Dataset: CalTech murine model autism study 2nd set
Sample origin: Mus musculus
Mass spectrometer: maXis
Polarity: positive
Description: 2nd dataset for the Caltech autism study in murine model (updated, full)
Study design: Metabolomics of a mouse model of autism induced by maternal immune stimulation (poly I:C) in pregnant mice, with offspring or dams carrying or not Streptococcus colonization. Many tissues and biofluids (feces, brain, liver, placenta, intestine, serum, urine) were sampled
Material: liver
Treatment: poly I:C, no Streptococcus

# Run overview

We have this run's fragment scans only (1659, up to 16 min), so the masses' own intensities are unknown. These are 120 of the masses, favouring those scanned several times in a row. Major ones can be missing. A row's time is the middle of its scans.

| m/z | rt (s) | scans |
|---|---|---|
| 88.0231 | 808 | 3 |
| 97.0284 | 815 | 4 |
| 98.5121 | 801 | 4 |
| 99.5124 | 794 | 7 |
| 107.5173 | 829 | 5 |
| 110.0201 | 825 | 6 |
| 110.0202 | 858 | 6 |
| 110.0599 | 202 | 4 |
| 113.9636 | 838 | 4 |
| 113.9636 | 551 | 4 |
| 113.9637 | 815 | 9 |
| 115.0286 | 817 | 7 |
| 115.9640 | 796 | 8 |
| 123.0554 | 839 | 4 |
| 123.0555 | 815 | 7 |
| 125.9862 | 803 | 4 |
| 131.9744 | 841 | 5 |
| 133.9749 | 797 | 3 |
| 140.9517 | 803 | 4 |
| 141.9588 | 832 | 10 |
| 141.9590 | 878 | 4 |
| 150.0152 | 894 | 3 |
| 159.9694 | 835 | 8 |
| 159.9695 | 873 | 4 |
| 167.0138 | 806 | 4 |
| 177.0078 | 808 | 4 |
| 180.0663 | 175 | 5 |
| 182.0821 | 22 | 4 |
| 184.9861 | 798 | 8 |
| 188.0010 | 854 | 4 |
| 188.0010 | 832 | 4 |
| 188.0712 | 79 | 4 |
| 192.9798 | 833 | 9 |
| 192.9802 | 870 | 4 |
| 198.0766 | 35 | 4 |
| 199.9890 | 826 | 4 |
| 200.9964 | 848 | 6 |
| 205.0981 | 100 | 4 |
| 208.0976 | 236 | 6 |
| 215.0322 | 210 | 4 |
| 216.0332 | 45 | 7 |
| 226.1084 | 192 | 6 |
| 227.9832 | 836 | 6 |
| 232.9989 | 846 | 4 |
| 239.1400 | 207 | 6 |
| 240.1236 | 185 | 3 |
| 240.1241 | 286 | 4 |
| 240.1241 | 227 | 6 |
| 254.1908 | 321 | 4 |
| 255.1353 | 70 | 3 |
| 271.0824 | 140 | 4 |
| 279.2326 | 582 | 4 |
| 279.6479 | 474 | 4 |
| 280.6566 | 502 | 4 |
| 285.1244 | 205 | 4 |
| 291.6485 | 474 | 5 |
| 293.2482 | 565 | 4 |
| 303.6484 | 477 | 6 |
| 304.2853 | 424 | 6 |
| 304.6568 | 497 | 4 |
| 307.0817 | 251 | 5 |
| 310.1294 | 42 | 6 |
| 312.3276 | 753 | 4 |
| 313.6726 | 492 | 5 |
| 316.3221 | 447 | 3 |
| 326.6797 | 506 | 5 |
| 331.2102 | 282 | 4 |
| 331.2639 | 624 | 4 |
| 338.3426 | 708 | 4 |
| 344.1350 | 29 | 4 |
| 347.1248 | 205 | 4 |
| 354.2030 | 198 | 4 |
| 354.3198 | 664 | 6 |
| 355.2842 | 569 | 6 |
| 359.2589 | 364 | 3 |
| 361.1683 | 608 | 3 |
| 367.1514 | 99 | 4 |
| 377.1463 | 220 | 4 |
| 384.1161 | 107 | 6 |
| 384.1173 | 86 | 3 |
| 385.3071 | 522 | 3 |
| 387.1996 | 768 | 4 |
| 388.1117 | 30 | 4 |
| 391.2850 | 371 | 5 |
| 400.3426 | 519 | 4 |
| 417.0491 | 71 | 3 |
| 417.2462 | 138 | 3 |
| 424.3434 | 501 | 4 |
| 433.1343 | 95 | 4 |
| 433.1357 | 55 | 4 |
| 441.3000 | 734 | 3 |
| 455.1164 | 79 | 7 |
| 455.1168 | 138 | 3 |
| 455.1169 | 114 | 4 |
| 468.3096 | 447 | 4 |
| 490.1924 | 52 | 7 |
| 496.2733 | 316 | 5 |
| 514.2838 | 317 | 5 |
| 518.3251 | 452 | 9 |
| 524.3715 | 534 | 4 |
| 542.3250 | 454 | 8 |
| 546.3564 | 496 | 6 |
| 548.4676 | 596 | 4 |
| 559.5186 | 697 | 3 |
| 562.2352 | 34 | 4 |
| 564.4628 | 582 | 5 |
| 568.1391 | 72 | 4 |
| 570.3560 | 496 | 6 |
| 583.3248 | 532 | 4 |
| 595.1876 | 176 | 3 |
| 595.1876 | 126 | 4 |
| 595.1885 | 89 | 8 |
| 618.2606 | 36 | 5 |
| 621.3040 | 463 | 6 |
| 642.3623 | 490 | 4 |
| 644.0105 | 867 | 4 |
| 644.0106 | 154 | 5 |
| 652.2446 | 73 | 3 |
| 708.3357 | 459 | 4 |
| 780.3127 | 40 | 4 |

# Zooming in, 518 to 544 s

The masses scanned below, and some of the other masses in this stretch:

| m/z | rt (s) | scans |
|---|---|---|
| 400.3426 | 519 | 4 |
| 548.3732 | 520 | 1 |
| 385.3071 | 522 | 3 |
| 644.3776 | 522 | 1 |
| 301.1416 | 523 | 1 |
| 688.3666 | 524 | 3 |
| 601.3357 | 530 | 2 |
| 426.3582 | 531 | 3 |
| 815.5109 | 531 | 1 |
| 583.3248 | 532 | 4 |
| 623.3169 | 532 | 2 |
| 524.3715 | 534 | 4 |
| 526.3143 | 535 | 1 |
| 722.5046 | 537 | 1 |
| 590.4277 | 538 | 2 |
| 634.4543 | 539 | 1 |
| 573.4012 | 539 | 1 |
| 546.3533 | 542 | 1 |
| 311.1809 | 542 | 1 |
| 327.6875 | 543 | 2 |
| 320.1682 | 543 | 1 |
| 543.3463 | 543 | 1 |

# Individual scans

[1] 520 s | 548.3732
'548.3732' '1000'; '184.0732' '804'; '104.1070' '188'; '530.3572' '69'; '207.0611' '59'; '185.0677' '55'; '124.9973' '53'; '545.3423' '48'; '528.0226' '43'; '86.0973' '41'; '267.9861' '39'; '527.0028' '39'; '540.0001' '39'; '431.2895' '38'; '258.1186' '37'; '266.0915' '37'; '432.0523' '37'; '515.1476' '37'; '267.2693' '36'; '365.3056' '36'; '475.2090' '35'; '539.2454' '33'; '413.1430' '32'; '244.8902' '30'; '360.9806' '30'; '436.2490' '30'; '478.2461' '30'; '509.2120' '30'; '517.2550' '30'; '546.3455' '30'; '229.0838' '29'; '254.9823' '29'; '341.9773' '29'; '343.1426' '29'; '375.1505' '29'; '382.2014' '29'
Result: Level 3: LPC 20:2 | C28H54NO7P | [M+H]+.
Assigned peaks:
  86.0973 C5H12N+
  104.1070 C5H14NO+
  184.0732 C5H15NO4P+
  267.2693 C18H35O+
  365.3056 C23H41O3+
  548.3732 C28H55NO7P+ precursor

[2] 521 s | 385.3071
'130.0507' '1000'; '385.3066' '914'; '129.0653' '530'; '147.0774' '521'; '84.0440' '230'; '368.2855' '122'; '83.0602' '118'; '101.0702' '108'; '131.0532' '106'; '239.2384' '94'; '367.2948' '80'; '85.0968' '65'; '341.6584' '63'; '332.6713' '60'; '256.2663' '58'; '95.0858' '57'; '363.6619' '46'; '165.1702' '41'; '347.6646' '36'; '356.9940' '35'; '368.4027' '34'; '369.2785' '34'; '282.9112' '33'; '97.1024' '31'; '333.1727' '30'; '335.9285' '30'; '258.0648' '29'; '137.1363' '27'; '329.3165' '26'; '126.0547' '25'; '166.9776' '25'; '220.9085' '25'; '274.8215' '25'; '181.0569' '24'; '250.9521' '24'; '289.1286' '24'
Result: [M+H]+ of C21H40N2O4; probably Gln-C16:0, CCCCCCCCCCCCCCCC(=O)NC(CCC(N)=O)C(=O)O or a near isomer. Class: Carboxylic acids and derivatives.
Assigned peaks:
  83.0602 C4H7N2+
  84.0440 C4H6NO+
  95.0858 C7H11+
  101.0702 C4H9N2O+
  129.0653 C5H9N2O2+
  130.0507 C5H8NO3+
  147.0774 C5H11N2O3+
  239.2384 C16H31O+
  367.2948 C21H39N2O3+ (loss of H2O)
  385.3066 C21H41N2O4+ precursor

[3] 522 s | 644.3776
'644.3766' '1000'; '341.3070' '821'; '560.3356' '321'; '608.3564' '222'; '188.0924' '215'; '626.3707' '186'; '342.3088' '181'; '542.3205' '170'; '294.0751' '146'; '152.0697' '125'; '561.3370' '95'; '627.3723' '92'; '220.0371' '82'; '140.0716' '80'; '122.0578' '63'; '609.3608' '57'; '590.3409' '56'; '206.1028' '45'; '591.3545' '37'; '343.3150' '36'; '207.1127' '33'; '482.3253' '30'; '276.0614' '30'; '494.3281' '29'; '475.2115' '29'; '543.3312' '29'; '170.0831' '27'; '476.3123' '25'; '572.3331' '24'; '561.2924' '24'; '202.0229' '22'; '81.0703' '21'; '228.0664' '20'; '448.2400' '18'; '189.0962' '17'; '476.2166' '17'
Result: C29H59NO12P+; most likely C29H58NO12P as [M+H]+. No structure assigned. Class: Glycerophospholipids.
Candidates for C29H58NO12P [M+H]+, with the chance of each:
  CCCCCCCCCCCCCCCCCC(=O)OCC(O)COP(=O)(O)OCCNCC1(O)OCC(O)C(O)C1O, p=17%
  CCCCCCCCCCCCCCCCCC(=O)OC(CO)COP(=O)(O)OCCNCC1(O)OCC(O)C(O)C1O, p=17%
  not listed, p=66%
Assigned peaks:
  140.0716 C7H10NO2+
  152.0697 C8H10NO2+
  188.0924 C8H14NO4+
  206.1028 C8H16NO5+
  220.0371 C7H11NO5P+
  341.3070 C21H41O3+
  560.3356 C28H51NO8P+
  608.3564 C29H55NO10P+ (loss of 2 H2O)
  626.3707 C29H57NO11P+ (loss of H2O)
  644.3766 C29H59NO12P+ precursor

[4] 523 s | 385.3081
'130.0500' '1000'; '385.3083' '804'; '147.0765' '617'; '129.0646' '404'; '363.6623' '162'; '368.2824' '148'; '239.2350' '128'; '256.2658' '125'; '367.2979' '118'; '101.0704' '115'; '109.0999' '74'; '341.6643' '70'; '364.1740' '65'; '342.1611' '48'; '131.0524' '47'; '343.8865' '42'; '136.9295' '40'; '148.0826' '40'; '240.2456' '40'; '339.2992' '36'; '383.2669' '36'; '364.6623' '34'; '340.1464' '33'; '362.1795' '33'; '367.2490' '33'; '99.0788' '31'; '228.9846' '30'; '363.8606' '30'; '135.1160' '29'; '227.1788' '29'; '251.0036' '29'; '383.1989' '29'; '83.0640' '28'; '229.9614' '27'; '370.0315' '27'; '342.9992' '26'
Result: [M+H]+ of C21H40N2O4; probably Gln-C16:0, CCCCCCCCCCCCCCCC(=O)NC(CCC(N)=O)C(=O)O or a near isomer. Class: Carboxylic acids and derivatives.
Candidates for C21H40N2O4 [M+H]+, with the chance of each:
  Gln-C16:0, CCCCCCCCCCCCCCCC(=O)NC(CCC(N)=O)C(=O)O, p=42%
  5-amino-4-(hexadecanoylamino)-5-oxopentanoic acid, CCCCCCCCCCCCCCCC(=O)NC(CCC(=O)O)C(N)=O, p=3%
  not listed, p=55%
Assigned peaks:
  101.0704 C4H9N2O+
  130.0500 C5H8NO3+
  147.0765 C5H11N2O3+
  256.2658 C16H34NO+
  367.2979 C21H39N2O3+ (loss of H2O)
  368.2824 C21H38NO4+ (loss of NH3)
  385.3083 C21H41N2O4+ precursor

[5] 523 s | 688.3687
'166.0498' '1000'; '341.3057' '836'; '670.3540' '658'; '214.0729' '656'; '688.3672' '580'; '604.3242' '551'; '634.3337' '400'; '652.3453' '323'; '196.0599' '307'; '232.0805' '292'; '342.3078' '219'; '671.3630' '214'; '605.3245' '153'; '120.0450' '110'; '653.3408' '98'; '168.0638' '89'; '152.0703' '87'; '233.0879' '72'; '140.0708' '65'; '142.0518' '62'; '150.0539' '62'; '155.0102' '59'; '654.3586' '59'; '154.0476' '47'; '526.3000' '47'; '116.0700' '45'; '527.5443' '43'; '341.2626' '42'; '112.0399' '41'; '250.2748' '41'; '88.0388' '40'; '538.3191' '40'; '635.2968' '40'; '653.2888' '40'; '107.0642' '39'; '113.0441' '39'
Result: Precursor loses 2 H2O to 652.3453, 3 H2O to 634.3337.

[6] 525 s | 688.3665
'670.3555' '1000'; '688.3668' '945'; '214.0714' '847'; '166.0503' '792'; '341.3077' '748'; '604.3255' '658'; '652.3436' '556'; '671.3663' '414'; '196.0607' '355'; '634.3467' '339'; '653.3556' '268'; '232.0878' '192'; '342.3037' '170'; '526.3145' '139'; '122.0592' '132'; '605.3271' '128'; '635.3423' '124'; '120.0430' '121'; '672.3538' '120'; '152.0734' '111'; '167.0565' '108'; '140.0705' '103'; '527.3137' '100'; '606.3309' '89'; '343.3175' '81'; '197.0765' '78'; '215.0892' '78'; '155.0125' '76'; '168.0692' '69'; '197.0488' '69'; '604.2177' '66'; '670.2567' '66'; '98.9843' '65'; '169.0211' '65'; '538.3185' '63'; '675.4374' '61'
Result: Precursor loses H2O to 670.3555, 2 H2O to 652.3436, C6H10O5 to 526.3145. Ranked ion formulas (unconfirmed): C30H59NO14P+, score 0.48.

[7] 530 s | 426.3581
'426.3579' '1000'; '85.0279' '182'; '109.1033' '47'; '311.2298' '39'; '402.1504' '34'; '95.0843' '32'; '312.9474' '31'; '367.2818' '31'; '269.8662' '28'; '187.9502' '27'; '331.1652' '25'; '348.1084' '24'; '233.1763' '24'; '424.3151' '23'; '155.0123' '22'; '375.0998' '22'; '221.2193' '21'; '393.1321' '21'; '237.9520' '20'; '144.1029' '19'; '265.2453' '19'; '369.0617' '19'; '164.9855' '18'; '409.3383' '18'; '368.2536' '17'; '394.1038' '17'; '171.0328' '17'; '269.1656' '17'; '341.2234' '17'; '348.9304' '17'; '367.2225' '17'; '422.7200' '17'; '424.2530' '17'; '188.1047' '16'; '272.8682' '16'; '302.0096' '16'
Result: Level 3: CAR 18:1 | C25H47NO4 | [M+H]+.
Assigned peaks:
  85.0279 C4H5O2+
  144.1029 C7H14NO2+
  233.1763 C12H25O4+
  426.3579 C25H48NO4+ precursor

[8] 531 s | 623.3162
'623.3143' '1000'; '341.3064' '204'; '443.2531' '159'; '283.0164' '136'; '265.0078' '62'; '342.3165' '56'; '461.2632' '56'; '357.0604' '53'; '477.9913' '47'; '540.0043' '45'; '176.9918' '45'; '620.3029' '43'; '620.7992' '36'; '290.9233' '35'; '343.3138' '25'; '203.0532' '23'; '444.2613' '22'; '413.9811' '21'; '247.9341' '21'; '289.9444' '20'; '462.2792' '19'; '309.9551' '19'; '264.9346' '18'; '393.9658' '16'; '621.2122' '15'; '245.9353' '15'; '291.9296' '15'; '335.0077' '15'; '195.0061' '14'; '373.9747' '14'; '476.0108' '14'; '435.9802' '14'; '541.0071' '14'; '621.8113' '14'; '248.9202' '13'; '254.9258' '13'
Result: A weak lead: LPI 18:0, C27H53O12P, [M+Na]+.
Assigned peaks:
  176.9918 C3H7NaO5P+
  203.0532 C6H12NaO6+
  265.0078 C6H11NaO8P+
  341.3064 C21H41O3+
  357.0604 C11H18O11P+
  443.2531 C21H41NaO6P+
  461.2632 C21H43NaO7P+
  623.3143 C27H53NaO12P+ precursor

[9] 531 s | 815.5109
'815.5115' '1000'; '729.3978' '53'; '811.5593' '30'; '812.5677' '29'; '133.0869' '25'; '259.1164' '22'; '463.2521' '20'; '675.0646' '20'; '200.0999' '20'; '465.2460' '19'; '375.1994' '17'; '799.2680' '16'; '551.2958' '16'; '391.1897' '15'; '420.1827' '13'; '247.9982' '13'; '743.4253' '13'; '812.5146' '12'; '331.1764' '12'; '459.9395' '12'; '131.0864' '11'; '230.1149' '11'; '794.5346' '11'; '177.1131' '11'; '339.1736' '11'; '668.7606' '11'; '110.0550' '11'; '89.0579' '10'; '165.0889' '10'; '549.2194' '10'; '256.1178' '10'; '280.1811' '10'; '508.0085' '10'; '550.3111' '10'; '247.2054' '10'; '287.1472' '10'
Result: By mass alone: 133.0869 C6H13O3+, 131.0864 C10H11+. Possible markers: 133.0869 (polyethylene glycol unit).

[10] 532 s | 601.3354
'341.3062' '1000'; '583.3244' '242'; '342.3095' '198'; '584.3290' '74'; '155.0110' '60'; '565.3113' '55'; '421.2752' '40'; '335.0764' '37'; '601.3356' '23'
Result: Elutes with scan 8, and together they fit one molecule, C27H53O12P, as [M+Na]+ there and [M+H]+ here. Lipid LPI 18:0 (C27H53O12P, [M+H]+); chains and positions are not fixed.
Assigned peaks:
  155.0110 C3H8O5P+
  341.3062 C21H41O3+
  565.3113 C27H50O10P+ (loss of 2 H2O)
  583.3244 C27H52O11P+ (loss of H2O)
  601.3356 C27H54O12P+ precursor

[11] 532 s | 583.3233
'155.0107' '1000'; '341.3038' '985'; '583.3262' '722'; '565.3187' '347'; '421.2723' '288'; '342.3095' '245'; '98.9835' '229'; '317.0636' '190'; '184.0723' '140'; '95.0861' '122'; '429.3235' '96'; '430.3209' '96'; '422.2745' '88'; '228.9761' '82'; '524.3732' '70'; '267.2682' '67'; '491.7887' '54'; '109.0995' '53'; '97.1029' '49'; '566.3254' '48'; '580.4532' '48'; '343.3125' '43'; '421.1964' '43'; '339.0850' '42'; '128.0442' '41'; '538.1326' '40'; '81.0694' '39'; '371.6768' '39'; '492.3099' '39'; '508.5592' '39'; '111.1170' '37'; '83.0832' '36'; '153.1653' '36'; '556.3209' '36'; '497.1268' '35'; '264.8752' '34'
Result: Appears at about the same time as scan 10, and together they fit one molecule, C27H53O12P, as [M+H]+ there and [M+H-H2O]+ here. Probably LPI 18:0, C27H53O12P, as [M+H-H2O]+.
Assigned peaks:
  95.0861 C7H11+
  98.9835 H4O4P+
  155.0107 C3H8O5P+
  228.9761 C4H6O9P+
  267.2682 C18H35O+
  317.0636 C9H18O10P+
  339.0850 C12H20O9P+
  341.3038 C21H41O3+
  421.1964 C19H34O8P+
  421.2723 C21H42O6P+
  429.3235 C24H45O6+
  565.3187 C27H50O10P+ (loss of H2O)
  583.3262 C27H52O11P+ precursor

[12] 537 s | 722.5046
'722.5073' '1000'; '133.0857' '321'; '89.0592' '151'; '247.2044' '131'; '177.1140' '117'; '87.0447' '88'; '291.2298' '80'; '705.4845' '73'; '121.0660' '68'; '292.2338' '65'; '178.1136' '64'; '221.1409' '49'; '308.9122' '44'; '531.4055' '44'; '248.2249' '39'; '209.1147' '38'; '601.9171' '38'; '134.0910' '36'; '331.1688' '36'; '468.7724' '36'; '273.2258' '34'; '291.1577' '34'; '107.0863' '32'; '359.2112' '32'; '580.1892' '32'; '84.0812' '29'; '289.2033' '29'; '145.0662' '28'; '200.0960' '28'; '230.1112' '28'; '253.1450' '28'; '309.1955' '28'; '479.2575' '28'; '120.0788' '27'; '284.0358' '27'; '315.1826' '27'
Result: Composition C37H72NO12+; not identified further. Class: Phenol ethers.
Assigned peaks:
  87.0447 C4H7O2+
  89.0592 C4H9O2+
  107.0863 C8H11+
  121.0660 C8H9O+
  133.0857 C6H13O3+
  145.0662 C10H9O+
  247.2044 C17H27O+
  253.1450 C14H21O4+
  289.2033 C15H29O5+
  291.1577 C17H23O4+
  315.1826 C16H27O6+
  331.1688 C23H23O2+
  705.4845 C37H69O12+ (loss of NH3)
  722.5073 C37H72NO12+ precursor

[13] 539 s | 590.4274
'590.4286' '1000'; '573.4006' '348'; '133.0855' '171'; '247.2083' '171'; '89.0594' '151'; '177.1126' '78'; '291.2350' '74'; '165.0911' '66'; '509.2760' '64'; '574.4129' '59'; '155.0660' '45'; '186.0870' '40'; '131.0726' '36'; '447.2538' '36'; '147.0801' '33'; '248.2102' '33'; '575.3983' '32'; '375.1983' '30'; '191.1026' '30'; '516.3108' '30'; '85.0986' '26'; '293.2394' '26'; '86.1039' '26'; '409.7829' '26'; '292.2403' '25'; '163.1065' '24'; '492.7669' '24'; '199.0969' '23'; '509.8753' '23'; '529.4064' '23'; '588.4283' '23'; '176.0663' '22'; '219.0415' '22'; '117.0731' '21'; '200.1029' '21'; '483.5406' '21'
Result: [M+NH4]+ of C31H56O9; best candidate, uncertain: CCCCCCCCCc1ccc(OCCOCCOCCOCCOCCOCCOCCOCCO)cc1. A better scan would help confirm this.
Candidates for C31H56O9 [M+NH4]+, with the chance of each:
  CCCCCCCCCc1ccc(OCCOCCOCCOCCOCCOCCOCCOCCO)cc1, p=61%
  CCCCCCCCCc1ccccc1OCCOCCOCCOCCOCCOCCOCCOCCO, p=3%
  not listed, p=36%
Assigned peaks:
  147.0801 C10H11O+
  165.0911 C10H13O2+
  199.0969 C10H15O4+
  573.4006 C31H57O9+ (loss of NH3)
  590.4286 C31H60NO9+ precursor

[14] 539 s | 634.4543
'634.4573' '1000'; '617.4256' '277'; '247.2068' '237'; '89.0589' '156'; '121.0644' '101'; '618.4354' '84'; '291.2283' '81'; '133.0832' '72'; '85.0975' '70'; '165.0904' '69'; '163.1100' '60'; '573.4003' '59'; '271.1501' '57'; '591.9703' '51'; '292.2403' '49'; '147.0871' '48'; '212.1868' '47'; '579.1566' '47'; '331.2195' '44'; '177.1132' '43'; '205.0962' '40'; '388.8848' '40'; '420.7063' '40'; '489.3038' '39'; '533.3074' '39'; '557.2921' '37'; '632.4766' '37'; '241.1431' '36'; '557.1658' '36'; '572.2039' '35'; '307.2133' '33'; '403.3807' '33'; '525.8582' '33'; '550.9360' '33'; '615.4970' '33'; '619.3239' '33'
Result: [M+NH4]+ of C33H60O10; best candidate, uncertain: Nonoxynol-9, CCCCCCCCCc1ccc(OCCOCCOCCOCCOCCOCCOCCOCCOCCO)cc1. Class: Phenol ethers.
Candidates for C33H60O10 [M+NH4]+, with the chance of each:
  Nonoxynol-9, CCCCCCCCCc1ccc(OCCOCCOCCOCCOCCOCCOCCOCCOCCO)cc1, p=58%
  CCCCCCCCCc1ccccc1OCCOCCOCCOCCOCCOCCOCCOCCOCCO, p=3%
  not listed, p=39%
Assigned peaks:
  89.0589 C4H9O2+
  121.0644 C8H9O+
  165.0904 C10H13O2+
  177.1132 C8H17O4+
  241.1431 C13H21O4+
  247.2068 C17H27O+
  271.1501 C21H19+
  307.2133 C15H31O6+
  403.3807 C24H51O4+
  489.3038 C25H45O9+
  573.4003 C31H57O9+ (loss of C2H7NO)
  617.4256 C33H61O10+ (loss of NH3)
  634.4573 C33H64NO10+ precursor

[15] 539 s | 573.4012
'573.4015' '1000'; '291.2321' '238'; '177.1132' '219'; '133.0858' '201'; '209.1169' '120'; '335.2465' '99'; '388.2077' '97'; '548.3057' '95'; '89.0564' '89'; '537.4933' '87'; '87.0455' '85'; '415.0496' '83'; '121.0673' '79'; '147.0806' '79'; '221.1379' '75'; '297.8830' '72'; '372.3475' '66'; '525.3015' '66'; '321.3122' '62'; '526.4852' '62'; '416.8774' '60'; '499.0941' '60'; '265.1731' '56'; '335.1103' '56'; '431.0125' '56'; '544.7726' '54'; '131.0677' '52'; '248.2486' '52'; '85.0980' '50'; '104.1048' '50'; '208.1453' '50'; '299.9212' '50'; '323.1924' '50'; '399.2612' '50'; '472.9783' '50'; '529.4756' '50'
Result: Elutes with scan 13, and the two masses fit one molecule, C31H56O9, as [M+NH4]+ there and [M+H]+ here. The ion is then C31H57O9+.

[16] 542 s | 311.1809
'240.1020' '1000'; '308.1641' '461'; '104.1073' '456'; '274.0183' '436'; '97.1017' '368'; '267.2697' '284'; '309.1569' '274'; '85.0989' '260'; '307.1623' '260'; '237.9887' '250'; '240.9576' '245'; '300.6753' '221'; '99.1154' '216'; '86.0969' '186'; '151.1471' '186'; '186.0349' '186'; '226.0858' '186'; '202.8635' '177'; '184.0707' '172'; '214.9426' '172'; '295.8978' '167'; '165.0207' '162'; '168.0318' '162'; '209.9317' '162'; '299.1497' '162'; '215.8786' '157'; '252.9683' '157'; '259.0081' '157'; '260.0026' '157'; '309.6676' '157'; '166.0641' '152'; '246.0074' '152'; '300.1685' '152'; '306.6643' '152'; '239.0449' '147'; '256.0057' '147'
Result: By mass alone: 104.1073 C5H14NO+, 97.1017 C7H13+, 86.0969 C5H12N+. Possible markers: 104.1073 (choline).

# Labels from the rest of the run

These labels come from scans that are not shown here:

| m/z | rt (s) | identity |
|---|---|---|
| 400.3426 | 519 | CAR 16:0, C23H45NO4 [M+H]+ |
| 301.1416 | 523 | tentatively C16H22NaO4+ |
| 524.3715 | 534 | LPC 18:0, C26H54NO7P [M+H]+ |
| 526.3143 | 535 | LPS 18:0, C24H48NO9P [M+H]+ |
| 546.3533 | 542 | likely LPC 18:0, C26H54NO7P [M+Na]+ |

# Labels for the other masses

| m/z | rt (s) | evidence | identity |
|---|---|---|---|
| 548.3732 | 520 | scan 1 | LPC 20:2, C28H54NO7P [M+H]+ |
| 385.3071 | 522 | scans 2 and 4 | likely Gln-C16:0 or an isomer, C21H40N2O4 [M+H]+ |
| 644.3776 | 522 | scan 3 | probably C29H58NO12P [M+H]+ |
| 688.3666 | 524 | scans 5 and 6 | unassigned |
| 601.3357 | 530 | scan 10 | LPI 18:0, C27H53O12P [M+H]+ |
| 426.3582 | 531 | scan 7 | CAR 18:1, C25H47NO4 [M+H]+ |
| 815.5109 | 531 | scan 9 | unassigned |
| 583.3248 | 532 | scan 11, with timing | probably [M+H-H2O]+ of the molecule that gives 601.3357 (LPI 18:0) |
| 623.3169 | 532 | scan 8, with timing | probably [M+Na]+ of the molecule that gives 601.3357 (LPI 18:0) |
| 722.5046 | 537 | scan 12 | C37H72NO12+ |
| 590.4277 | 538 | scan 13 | tentatively CCCCCCCCCc1ccc(OCCOCCOCCOCCOCCOCCOCCOCCO)cc1, C31H56O9 [M+NH4]+, usually a lab contaminant |
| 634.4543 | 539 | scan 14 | tentatively Nonoxynol-9, C33H60O10 [M+NH4]+, usually a lab contaminant |
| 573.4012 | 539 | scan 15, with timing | probably [M+H]+ of the molecule that gives 590.4277 (tentatively CCCCCCCCCc1ccc(OCCOCCOCCOCCOCCOCCOCCOCCO)cc1), usually a lab contaminant |
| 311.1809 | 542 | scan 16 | unassigned |
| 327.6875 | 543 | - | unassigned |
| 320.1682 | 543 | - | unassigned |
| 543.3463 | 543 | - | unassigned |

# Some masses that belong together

- At 530 s, 3 masses probably come from one molecule, LPI 18:0 (C27H53O12P): 601.3357 [M+H]+, 623.3169 [M+Na]+ and 583.3248 [M+H-H2O]+.
- At 538 s, 2 masses probably come from one molecule, tentatively CCCCCCCCCc1ccc(OCCOCCOCCOCCOCCOCCOCCOCCO)cc1 (C31H56O9), usually a lab contaminant: 590.4277 [M+NH4]+ and 573.4012 [M+H]+.